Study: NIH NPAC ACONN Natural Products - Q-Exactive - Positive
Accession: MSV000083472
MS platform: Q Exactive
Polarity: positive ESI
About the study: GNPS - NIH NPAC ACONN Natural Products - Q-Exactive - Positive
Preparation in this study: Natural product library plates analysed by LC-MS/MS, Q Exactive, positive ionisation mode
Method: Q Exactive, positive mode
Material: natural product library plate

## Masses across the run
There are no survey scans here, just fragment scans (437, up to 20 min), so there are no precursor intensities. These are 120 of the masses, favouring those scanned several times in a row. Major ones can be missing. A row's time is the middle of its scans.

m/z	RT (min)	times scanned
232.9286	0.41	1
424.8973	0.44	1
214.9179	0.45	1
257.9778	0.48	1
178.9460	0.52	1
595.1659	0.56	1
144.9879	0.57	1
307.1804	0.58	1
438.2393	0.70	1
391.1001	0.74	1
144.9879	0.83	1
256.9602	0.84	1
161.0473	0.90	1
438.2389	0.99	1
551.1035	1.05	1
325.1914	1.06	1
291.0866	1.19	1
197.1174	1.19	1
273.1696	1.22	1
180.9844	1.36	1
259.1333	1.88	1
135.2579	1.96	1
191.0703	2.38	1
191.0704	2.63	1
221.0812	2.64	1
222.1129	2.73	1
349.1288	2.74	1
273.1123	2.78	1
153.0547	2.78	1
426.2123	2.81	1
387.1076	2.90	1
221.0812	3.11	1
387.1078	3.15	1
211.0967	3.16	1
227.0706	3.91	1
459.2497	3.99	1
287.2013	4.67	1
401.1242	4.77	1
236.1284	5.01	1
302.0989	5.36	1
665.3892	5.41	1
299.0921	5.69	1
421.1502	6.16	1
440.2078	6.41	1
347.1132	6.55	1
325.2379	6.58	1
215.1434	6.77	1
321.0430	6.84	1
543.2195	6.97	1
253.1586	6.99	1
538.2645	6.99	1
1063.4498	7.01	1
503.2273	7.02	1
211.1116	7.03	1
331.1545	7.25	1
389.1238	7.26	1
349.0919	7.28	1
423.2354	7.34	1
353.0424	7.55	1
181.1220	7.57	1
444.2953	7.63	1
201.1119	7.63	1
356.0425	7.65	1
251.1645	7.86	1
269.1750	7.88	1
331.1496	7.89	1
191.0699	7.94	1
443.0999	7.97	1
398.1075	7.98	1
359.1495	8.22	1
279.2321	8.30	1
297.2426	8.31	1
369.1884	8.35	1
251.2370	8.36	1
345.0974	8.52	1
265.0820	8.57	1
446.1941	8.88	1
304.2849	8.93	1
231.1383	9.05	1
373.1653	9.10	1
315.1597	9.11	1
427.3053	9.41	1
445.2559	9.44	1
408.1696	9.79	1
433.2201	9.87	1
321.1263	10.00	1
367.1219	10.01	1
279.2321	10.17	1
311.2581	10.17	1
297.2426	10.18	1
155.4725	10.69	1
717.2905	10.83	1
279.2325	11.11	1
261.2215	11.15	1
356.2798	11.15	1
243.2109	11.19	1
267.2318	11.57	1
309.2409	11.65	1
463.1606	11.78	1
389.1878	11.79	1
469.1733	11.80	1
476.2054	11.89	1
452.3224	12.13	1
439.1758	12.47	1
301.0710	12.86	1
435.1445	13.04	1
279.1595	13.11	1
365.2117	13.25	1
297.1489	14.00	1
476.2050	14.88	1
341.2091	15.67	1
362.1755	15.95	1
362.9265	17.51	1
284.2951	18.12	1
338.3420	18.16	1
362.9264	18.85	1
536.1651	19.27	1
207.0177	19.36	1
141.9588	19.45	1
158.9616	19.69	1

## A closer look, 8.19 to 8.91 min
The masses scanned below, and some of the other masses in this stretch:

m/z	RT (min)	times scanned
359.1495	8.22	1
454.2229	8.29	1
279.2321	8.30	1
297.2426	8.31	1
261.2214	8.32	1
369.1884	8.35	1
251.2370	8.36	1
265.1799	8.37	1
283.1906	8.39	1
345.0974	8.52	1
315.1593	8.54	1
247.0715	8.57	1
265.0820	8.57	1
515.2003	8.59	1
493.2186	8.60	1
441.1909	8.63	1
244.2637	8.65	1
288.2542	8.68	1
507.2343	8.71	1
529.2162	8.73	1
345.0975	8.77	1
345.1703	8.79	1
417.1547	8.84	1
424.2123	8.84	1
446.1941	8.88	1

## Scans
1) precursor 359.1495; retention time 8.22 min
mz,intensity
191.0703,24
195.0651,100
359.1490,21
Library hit: 3-(3,4-dimethoxyphenyl)-1-(2,4,6-trimethoxyphenyl)prop-2-en-1-one; C20H22O6; [M+H]+; COc1cc(OC)c(C(=O)C=Cc2ccc(OC)c(OC)c2)c(OC)c1.
Peak assignments: 191.0703 C11H11O3+ (piece *C(=O)C=Cc1ccc(OC)c(OC)c1); 195.0651 C10H11O4+ (piece *C(=O)c1c(OC)cc(OC)cc1OC); 359.1490 C20H23O6+ precursor

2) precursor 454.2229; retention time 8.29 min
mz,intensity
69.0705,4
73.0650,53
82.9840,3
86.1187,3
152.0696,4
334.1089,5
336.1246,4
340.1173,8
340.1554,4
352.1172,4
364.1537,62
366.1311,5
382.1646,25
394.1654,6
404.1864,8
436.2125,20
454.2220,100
Tentative composition C26H32NO6+. Confidence 0.88.
Peak assignments: 69.0705 C5H9+; 73.0650 C4H9O+; 152.0696 C8H10NO2+; 340.1173 C19H18NO5+; 340.1554 C20H22NO4+; 352.1172 C20H18NO5+; 364.1537 C22H22NO4+ (loss of C4H10O2); 382.1646 C22H24NO5+ (loss of C4H8O); 394.1654 C23H24NO5+ (loss of C3H8O); 404.1864 C25H26NO4+; 436.2125 C26H30NO5+ (loss of H2O); 454.2220 C26H32NO6+ precursor

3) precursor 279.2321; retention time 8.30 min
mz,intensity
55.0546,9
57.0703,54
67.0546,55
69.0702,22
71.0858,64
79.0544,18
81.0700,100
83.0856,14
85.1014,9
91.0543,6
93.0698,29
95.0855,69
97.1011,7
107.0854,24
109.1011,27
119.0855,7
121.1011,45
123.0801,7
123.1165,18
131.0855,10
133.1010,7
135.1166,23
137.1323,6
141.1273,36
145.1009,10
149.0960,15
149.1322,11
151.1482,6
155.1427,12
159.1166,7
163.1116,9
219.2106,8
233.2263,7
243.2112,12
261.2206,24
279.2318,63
The ion is C18H31O2+. Confidence 1.00.
Peak assignments: 55.0546 C4H7+; 57.0703 C4H9+; 67.0546 C5H7+; 69.0702 C5H9+; 71.0858 C5H11+; 79.0544 C6H7+; 81.0700 C6H9+; 83.0856 C6H11+; 85.1014 C6H13+; 91.0543 C7H7+; 93.0698 C7H9+; 95.0855 C7H11+; 97.1011 C7H13+; 107.0854 C8H11+; 109.1011 C8H13+; 119.0855 C9H11+; 121.1011 C9H13+; 123.0801 C8H11O+; 123.1165 C9H15+; 131.0855 C10H11+; 133.1010 C10H13+; 135.1166 C10H15+; 137.1323 C10H17+; 141.1273 C9H17O+; 145.1009 C11H13+; 149.0960 C10H13O+; 149.1322 C11H17+; 151.1482 C11H19+; 155.1427 C10H19O+; 163.1116 C11H15O+; 219.2106 C16H27+ (loss of C2H4O2); 233.2263 C17H29+ (loss of CH2O2); 243.2112 C18H27+ (loss of 2 H2O); 261.2206 C18H29O+ (loss of H2O); 279.2318 C18H31O2+ precursor

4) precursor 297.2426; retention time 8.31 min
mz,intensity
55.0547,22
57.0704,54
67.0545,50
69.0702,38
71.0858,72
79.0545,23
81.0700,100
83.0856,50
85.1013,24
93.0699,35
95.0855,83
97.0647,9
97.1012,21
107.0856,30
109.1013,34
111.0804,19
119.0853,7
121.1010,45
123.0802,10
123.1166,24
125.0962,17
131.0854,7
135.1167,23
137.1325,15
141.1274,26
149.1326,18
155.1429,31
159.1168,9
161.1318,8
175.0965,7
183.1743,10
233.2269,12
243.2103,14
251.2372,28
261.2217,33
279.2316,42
The ion is C18H33O3+. Confidence 1.00.
Peak assignments: 55.0547 C4H7+; 57.0704 C4H9+; 67.0545 C5H7+; 69.0702 C5H9+; 71.0858 C5H11+; 79.0545 C6H7+; 81.0700 C6H9+; 83.0856 C6H11+; 85.1013 C6H13+; 93.0699 C7H9+; 95.0855 C7H11+; 97.0647 C6H9O+; 97.1012 C7H13+; 107.0856 C8H11+; 109.1013 C8H13+; 111.0804 C7H11O+; 119.0853 C9H11+; 121.1010 C9H13+; 123.0802 C8H11O+; 123.1166 C9H15+; 125.0962 C8H13O+; 131.0854 C10H11+; 135.1167 C10H15+; 137.1325 C10H17+; 141.1274 C9H17O+; 149.1326 C11H17+; 155.1429 C10H19O+; 159.1168 C12H15+; 161.1318 C12H17+; 183.1743 C12H23O+; 233.2269 C17H29+ (loss of CH2O2 + H2O); 243.2103 C18H27+ (loss of 3 H2O); 251.2372 C17H31O+ (loss of CH2O2); 261.2217 C18H29O+ (loss of 2 H2O); 279.2316 C18H31O2+ (loss of H2O)

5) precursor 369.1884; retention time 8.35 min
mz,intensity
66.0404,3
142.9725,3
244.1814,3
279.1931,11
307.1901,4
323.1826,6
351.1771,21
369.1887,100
Tentative composition C17H30NaO7+. Confidence 0.86.
Peak assignments: 279.1931 C15H28NaO3+ (loss of C2H2O4); 323.1826 C16H28NaO5+ (loss of CH2O2); 351.1771 C17H28NaO6+ (loss of H2O); 369.1887 C17H30NaO7+ precursor

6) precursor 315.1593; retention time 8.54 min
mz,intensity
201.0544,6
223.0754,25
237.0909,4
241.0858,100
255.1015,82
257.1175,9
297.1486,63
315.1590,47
Likely C=CC(C)(C)c1cc2cc3c(cc2oc1=O)OC(C(C)(C)O)C3 or a close isomer (C19H22O4, [M+H]+). Confidence 0.71. Likely class: Coumarins and derivatives.
Peak assignments: 201.0544 C12H9O3+; 237.0909 C16H13O2+; 241.0858 C15H13O3+ (loss of C4H10O); 255.1015 C16H15O3+ (loss of C3H8O); 257.1175 C16H17O3+ (loss of C3H6O); 297.1486 C19H21O3+ (loss of H2O); 315.1590 C19H23O4+ precursor
Candidates for C19H22O4 [M+H]+, with the chance of each: 27% C=CC(C)(C)c1cc2cc3c(cc2oc1=O)OC(C(C)(C)O)C3; 5% C=CC(C)(C)c1cc2ccc3c(c2oc1=O)CC(C(C)(C)O)O3; 68% not listed

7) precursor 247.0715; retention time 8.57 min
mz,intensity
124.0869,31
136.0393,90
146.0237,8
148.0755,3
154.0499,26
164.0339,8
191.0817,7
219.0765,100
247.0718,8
The ion is C12H11N2O4+. This ion alone may not settle the call. Confidence 0.97.
Peak assignments: 136.0393 C7H6NO2+; 154.0499 C7H8NO3+ (loss of C5H3NO); 164.0339 C8H6NO3+ (loss of C4H5NO); 191.0817 C10H11N2O2+ (loss of C2O2); 219.0765 C11H11N2O3+ (loss of CO); 247.0718 C12H11N2O4+ precursor

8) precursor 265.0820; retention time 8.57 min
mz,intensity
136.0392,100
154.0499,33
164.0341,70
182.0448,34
Ion C12H13N2O5+, likely [M+H]+ of C12H12N2O5; structure open. Confidence 0.72.
Peak assignments: 136.0392 C7H6NO2+; 154.0499 C7H8NO3+; 164.0341 C8H6NO3+; 182.0448 C8H8NO4+ (loss of C4H5NO)
Candidates, with the chance of each: 20% Streptomyceamide B, CC1OC(=O)c2cccc(NC=O)c2OC(=O)C1N as [M+H]+; 9% CC1OC(=O)C1NC(=O)c1cccc(NC=O)c1O as [M+H]+ (in silico); 6% N-(3-formamido-2-hydroxybenzoyl)-l-threonine, CC(O)C(NC(=O)c1cccc(NC=O)c1O)C(=O)O as [M+H-H2O]+; 65% not listed

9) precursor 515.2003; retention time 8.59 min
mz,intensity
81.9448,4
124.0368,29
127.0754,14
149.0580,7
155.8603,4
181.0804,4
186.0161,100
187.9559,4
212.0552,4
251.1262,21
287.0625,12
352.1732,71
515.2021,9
[M+Na]+ of C24H32N2O9. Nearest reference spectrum 2-ethyl-4-[(Z)-2-[(3-formamido-2-hydroxybenzoyl)amino]but-2-enoyl]oxy-3-(2-methylbutanoyloxy)pentanoic acid, CCC(=NC(=O)c1cccc(NC=O)c1O)C(=O)OC(C)C(OC(=O)C(C)CC)C(CC)C(=O)O; the fit is partial, so an isomer is as likely.
Peak assignments: 124.0368 C4H7NNaO2+; 127.0754 C7H11O2+; 186.0161 C8H5NNaO3+; 251.1262 C12H20NaO4+; 352.1732 C16H27NNaO6+; 515.2021 C24H32N2NaO9+ precursor

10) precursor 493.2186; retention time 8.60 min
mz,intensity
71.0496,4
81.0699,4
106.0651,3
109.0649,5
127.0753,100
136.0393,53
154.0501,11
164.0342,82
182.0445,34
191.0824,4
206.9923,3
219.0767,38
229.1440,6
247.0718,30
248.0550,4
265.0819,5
Appears at about the same time as scan 9, and together they fit one molecule, C24H32N2O9, as [M+Na]+ there and [M+H]+ here. So this ion is probably C24H33N2O9+.
Peak assignments: 109.0649 C7H9O+; 127.0753 C7H11O2+; 136.0393 C7H6NO2+; 154.0501 C7H8NO3+; 164.0342 C8H6NO3+; 182.0445 C8H8NO4+; 219.0767 C11H11N2O3+; 229.1440 C12H21O4+; 247.0718 C12H11N2O4+; 248.0550 C12H10NO5+; 265.0819 C12H13N2O5+
Candidates for C24H32N2O9 [M+H]+, with the chance of each: 21% CC=C(NC(=O)c1cccc(NC=O)c1O)C(=O)OC(C)C(OC(=O)C(C)CC)C(CC)C(=O)O; 4% Antimycin A5b, CCC1C(=O)OC(C)C(NC(=O)c2cccc(NC=O)c2O)C(=O)OC(C)C1OC(=O)CC(C)C; 75% not listed

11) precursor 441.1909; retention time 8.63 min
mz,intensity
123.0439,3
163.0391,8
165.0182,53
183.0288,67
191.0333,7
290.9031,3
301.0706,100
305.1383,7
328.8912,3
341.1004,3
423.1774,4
The ion is C25H29O7+. Confidence 1.00.
Peak assignments: 163.0391 C9H7O3+; 165.0182 C8H5O4+; 183.0288 C8H7O5+; 191.0333 C10H7O4+; 301.0706 C16H13O6+; 305.1383 C17H21O5+

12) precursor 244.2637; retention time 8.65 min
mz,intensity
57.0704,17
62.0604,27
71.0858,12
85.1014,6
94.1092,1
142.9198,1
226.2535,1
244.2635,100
Ion C15H34NO+, likely [M+H]+ of C15H33NO; structure open. Confidence 0.99.
Peak assignments: 57.0704 C4H9+; 62.0604 C2H8NO+; 71.0858 C5H11+; 85.1014 C6H13+; 226.2535 C15H32N+ (loss of H2O); 244.2635 C15H34NO+ precursor
Candidates for C15H33NO [M+H]+, with the chance of each: 16% 2-(tridecan-2-ylamino)ethanol, CCCCCCCCCCCC(C)NCCO; 84% not listed

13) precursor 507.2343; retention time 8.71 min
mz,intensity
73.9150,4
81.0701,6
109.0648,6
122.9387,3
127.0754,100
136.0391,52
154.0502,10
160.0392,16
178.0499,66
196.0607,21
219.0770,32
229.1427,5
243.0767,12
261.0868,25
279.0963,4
Level 3: related to the [M+H]+ ion of 2-ethyl-4-[(z)-2-[(3-formamido-2-hydroxybenzoyl)amino]but-2-enoyl]oxy-3-(2-methylbutanoyloxy)pentanoic acid, CC=C(NC(=O)c1cccc(NC=O)c1O)C(=O)OC(C)C(OC(=O)C(C)CC)C(CC)C(=O)O, with +CH2 (+14.0157 Da). Formula C25H34N2O9, [M+H]+. Suggests one more CH2 (methylated form or homolog). The scaffold is a hypothesis.
Peak assignments: 81.0701 C6H9+; 109.0648 C7H9O+; 127.0754 C7H11O2+; 136.0391 C7H6NO2+; 154.0502 C7H8NO3+; 160.0392 C9H6NO2+; 178.0499 C9H8NO3+; 196.0607 C9H10NO4+; 219.0770 C11H11N2O3+; 229.1427 C12H21O4+; 261.0868 C13H13N2O4+

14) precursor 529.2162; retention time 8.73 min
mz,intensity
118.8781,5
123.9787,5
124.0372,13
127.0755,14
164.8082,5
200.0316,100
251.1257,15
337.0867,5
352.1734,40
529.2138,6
Elutes with scan 13, and the two masses fit one molecule, C25H34N2O9, as [M+H]+ there and [M+Na]+ here. So this ion is probably C25H34N2NaO9+.
Peak assignments: 124.0372 C4H7NNaO2+; 127.0755 C7H11O2+; 200.0316 C9H7NNaO3+; 251.1257 C12H20NaO4+; 352.1734 C16H27NNaO6+; 529.2138 C25H34N2NaO9+ precursor
Candidates for C25H34N2O9 [M+Na]+, with the chance of each: 10% CCC(C)C(=O)OC1C(C)OC(=O)C(NC(=O)c2cccc(NC(C)=O)c2O)C(C)OC(=O)C1CC (in silico); 10% CCC1C(=O)OC(C)C(NC(=O)c2cccc(NC(C)=O)c2O)C(=O)OC(C)C1OC(=O)CC(C)C (in silico); 80% not listed

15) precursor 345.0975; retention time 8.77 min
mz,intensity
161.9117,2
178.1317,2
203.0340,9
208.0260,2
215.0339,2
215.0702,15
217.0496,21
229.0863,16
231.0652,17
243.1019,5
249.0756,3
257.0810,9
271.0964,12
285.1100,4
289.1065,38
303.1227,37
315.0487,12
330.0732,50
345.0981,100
Ion C18H17O7+, likely [M+H]+ of C18H16O7; structure open. Confidence 0.98.
Peak assignments: 203.0340 C11H7O4+; 215.0339 C12H7O4+; 215.0702 C13H11O3+; 217.0496 C12H9O4+; 229.0863 C14H13O3+; 231.0652 C13H11O4+; 243.1019 C15H15O3+; 249.0756 C13H13O5+ (loss of C5H4O2); 257.0810 C15H13O4+ (loss of C3H4O3); 271.0964 C16H15O4+ (loss of C2H2O3); 289.1065 C16H17O5+ (loss of C2O2); 330.0732 C17H14O7+•; 345.0981 C18H17O7+ precursor

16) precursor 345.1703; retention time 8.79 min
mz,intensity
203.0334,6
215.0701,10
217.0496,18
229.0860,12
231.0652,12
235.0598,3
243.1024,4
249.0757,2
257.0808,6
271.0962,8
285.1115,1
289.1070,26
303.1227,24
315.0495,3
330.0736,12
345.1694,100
Ion C20H25O5+, likely [M+H]+ of C20H24O5; structure open. Confidence 0.98.
Peak assignments: 203.0334 C11H7O4+; 215.0701 C13H11O3+; 217.0496 C12H9O4+; 229.0860 C14H13O3+; 231.0652 C13H11O4+; 235.0598 C12H11O5+; 243.1024 C15H15O3+; 249.0757 C13H13O5+ (loss of C7H12); 257.0808 C15H13O4+ (loss of C5H12O); 271.0962 C16H15O4+ (loss of C4H10O); 285.1115 C17H17O4+ (loss of C3H8O); 289.1070 C16H17O5+ (loss of C4H8); 303.1227 C17H19O5+ (loss of C3H6); 345.1694 C20H25O5+ precursor

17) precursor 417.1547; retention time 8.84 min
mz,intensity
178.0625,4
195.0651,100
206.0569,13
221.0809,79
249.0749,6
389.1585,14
Tentative composition C22H25O8+. Confidence 0.80.
Peak assignments: 195.0651 C10H11O4+; 206.0569 C11H10O4+•; 221.0809 C12H13O4+; 249.0749 C13H13O5+; 389.1585 C21H25O7+ (loss of CO)

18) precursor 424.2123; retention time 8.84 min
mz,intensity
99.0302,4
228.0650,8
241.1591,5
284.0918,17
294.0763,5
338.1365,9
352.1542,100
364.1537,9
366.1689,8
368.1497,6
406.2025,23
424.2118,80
Ion C25H30NO5+, likely [M+H]+ of C25H29NO5; structure open. Confidence 0.79.
Peak assignments: 228.0650 C13H10NO3+; 241.1591 C17H21O+; 284.0918 C16H14NO4+; 294.0763 C17H12NO4+; 352.1542 C21H22NO4+ (loss of C4H8O); 364.1537 C22H22NO4+ (loss of C3H8O); 366.1689 C22H24NO4+ (loss of C3H6O); 368.1497 C21H22NO5+ (loss of C4H8); 406.2025 C25H28NO4+ (loss of H2O); 424.2118 C25H30NO5+ precursor

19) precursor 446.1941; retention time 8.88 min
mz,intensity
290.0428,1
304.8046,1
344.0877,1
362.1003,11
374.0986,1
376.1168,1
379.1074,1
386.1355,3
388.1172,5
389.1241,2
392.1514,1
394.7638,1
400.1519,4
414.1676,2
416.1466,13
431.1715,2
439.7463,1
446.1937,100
Appears at about the same time as scan 18, and together they fit one molecule, C25H29NO5, as [M+H]+ there and [M+Na]+ here. That would make the ion C25H29NNaO5+.
Peak assignments: 290.0428 C15H9NNaO4+; 362.1003 C19H17NNaO5+ (loss of C6H12); 376.1168 C20H19NNaO5+ (loss of C5H10); 386.1355 C22H21NNaO4+ (loss of C3H8O); 389.1241 C21H20NNaO5+•; 400.1519 C23H23NNaO4+ (loss of C2H6O); 414.1676 C24H25NNaO4+ (loss of CH4O); 416.1466 C23H23NNaO5+ (loss of C2H6); 431.1715 C24H26NNaO5+•; 446.1937 C25H29NNaO5+ precursor

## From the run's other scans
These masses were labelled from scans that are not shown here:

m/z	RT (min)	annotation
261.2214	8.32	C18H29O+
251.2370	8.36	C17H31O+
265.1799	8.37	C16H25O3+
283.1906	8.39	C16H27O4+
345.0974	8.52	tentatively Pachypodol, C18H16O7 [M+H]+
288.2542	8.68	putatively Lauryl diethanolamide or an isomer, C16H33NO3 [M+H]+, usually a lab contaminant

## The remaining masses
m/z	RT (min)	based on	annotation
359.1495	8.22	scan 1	putatively 3-(3,4-dimethoxyphenyl)-1-(2,4,6-trimethoxyphenyl)prop-2-en-1-one, C20H22O6 [M+H]+
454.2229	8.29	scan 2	tentatively C26H32NO6+
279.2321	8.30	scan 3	C18H31O2+
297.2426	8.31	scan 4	C18H33O3+
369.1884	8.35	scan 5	tentatively C17H30NaO7+
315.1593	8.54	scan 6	likely C=CC(C)(C)c1cc2cc3c(cc2oc1=O)OC(C(C)(C)O)C3 or an isomer, C19H22O4 [M+H]+
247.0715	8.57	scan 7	probably C12H11N2O4+
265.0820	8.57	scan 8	probably C12H12N2O5 [M+H]+
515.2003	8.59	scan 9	tentatively 2-ethyl-4-[(Z)-2-[(3-formamido-2-hydroxybenzoyl)amino]but-2-enoyl]oxy-3-(2-methylbutanoyloxy)pentanoic acid or an isomer, C24H32N2O9 [M+Na]+
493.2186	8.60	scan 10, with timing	probably [M+H]+ of the molecule that gives 515.2003 (C24H32N2O9)
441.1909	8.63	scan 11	C25H29O7+
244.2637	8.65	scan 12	probably C15H33NO [M+H]+
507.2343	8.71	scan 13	probably C25H34N2O9 [M+H]+
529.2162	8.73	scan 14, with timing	probably [M+Na]+ of the molecule that gives 507.2343 (C25H34N2O9)
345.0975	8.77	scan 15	probably C18H16O7 [M+H]+
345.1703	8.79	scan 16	probably C20H24O5 [M+H]+
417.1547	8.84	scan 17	tentatively C22H25O8+
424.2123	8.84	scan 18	probably C25H29NO5 [M+H]+
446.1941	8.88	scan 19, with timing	probably [M+Na]+ of the molecule that gives 424.2123 (C25H29NO5)

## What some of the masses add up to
- At 8.59 min, 2 masses probably come from one molecule, tentatively 2-ethyl-4-[(Z)-2-[(3-formamido-2-hydroxybenzoyl)amino]but-2-enoyl]oxy-3-(2-methylbutanoyloxy)pentanoic acid or an isomer (C24H32N2O9): 515.2003 [M+Na]+ and 493.2186 [M+H]+.
- At 8.71 min, 2 masses probably come from one molecule, C25H34N2O9: 507.2343 [M+H]+ and 529.2162 [M+Na]+.
- At 8.84 min, 2 masses probably come from one molecule, C25H29NO5: 424.2123 [M+H]+ and 446.1941 [M+Na]+.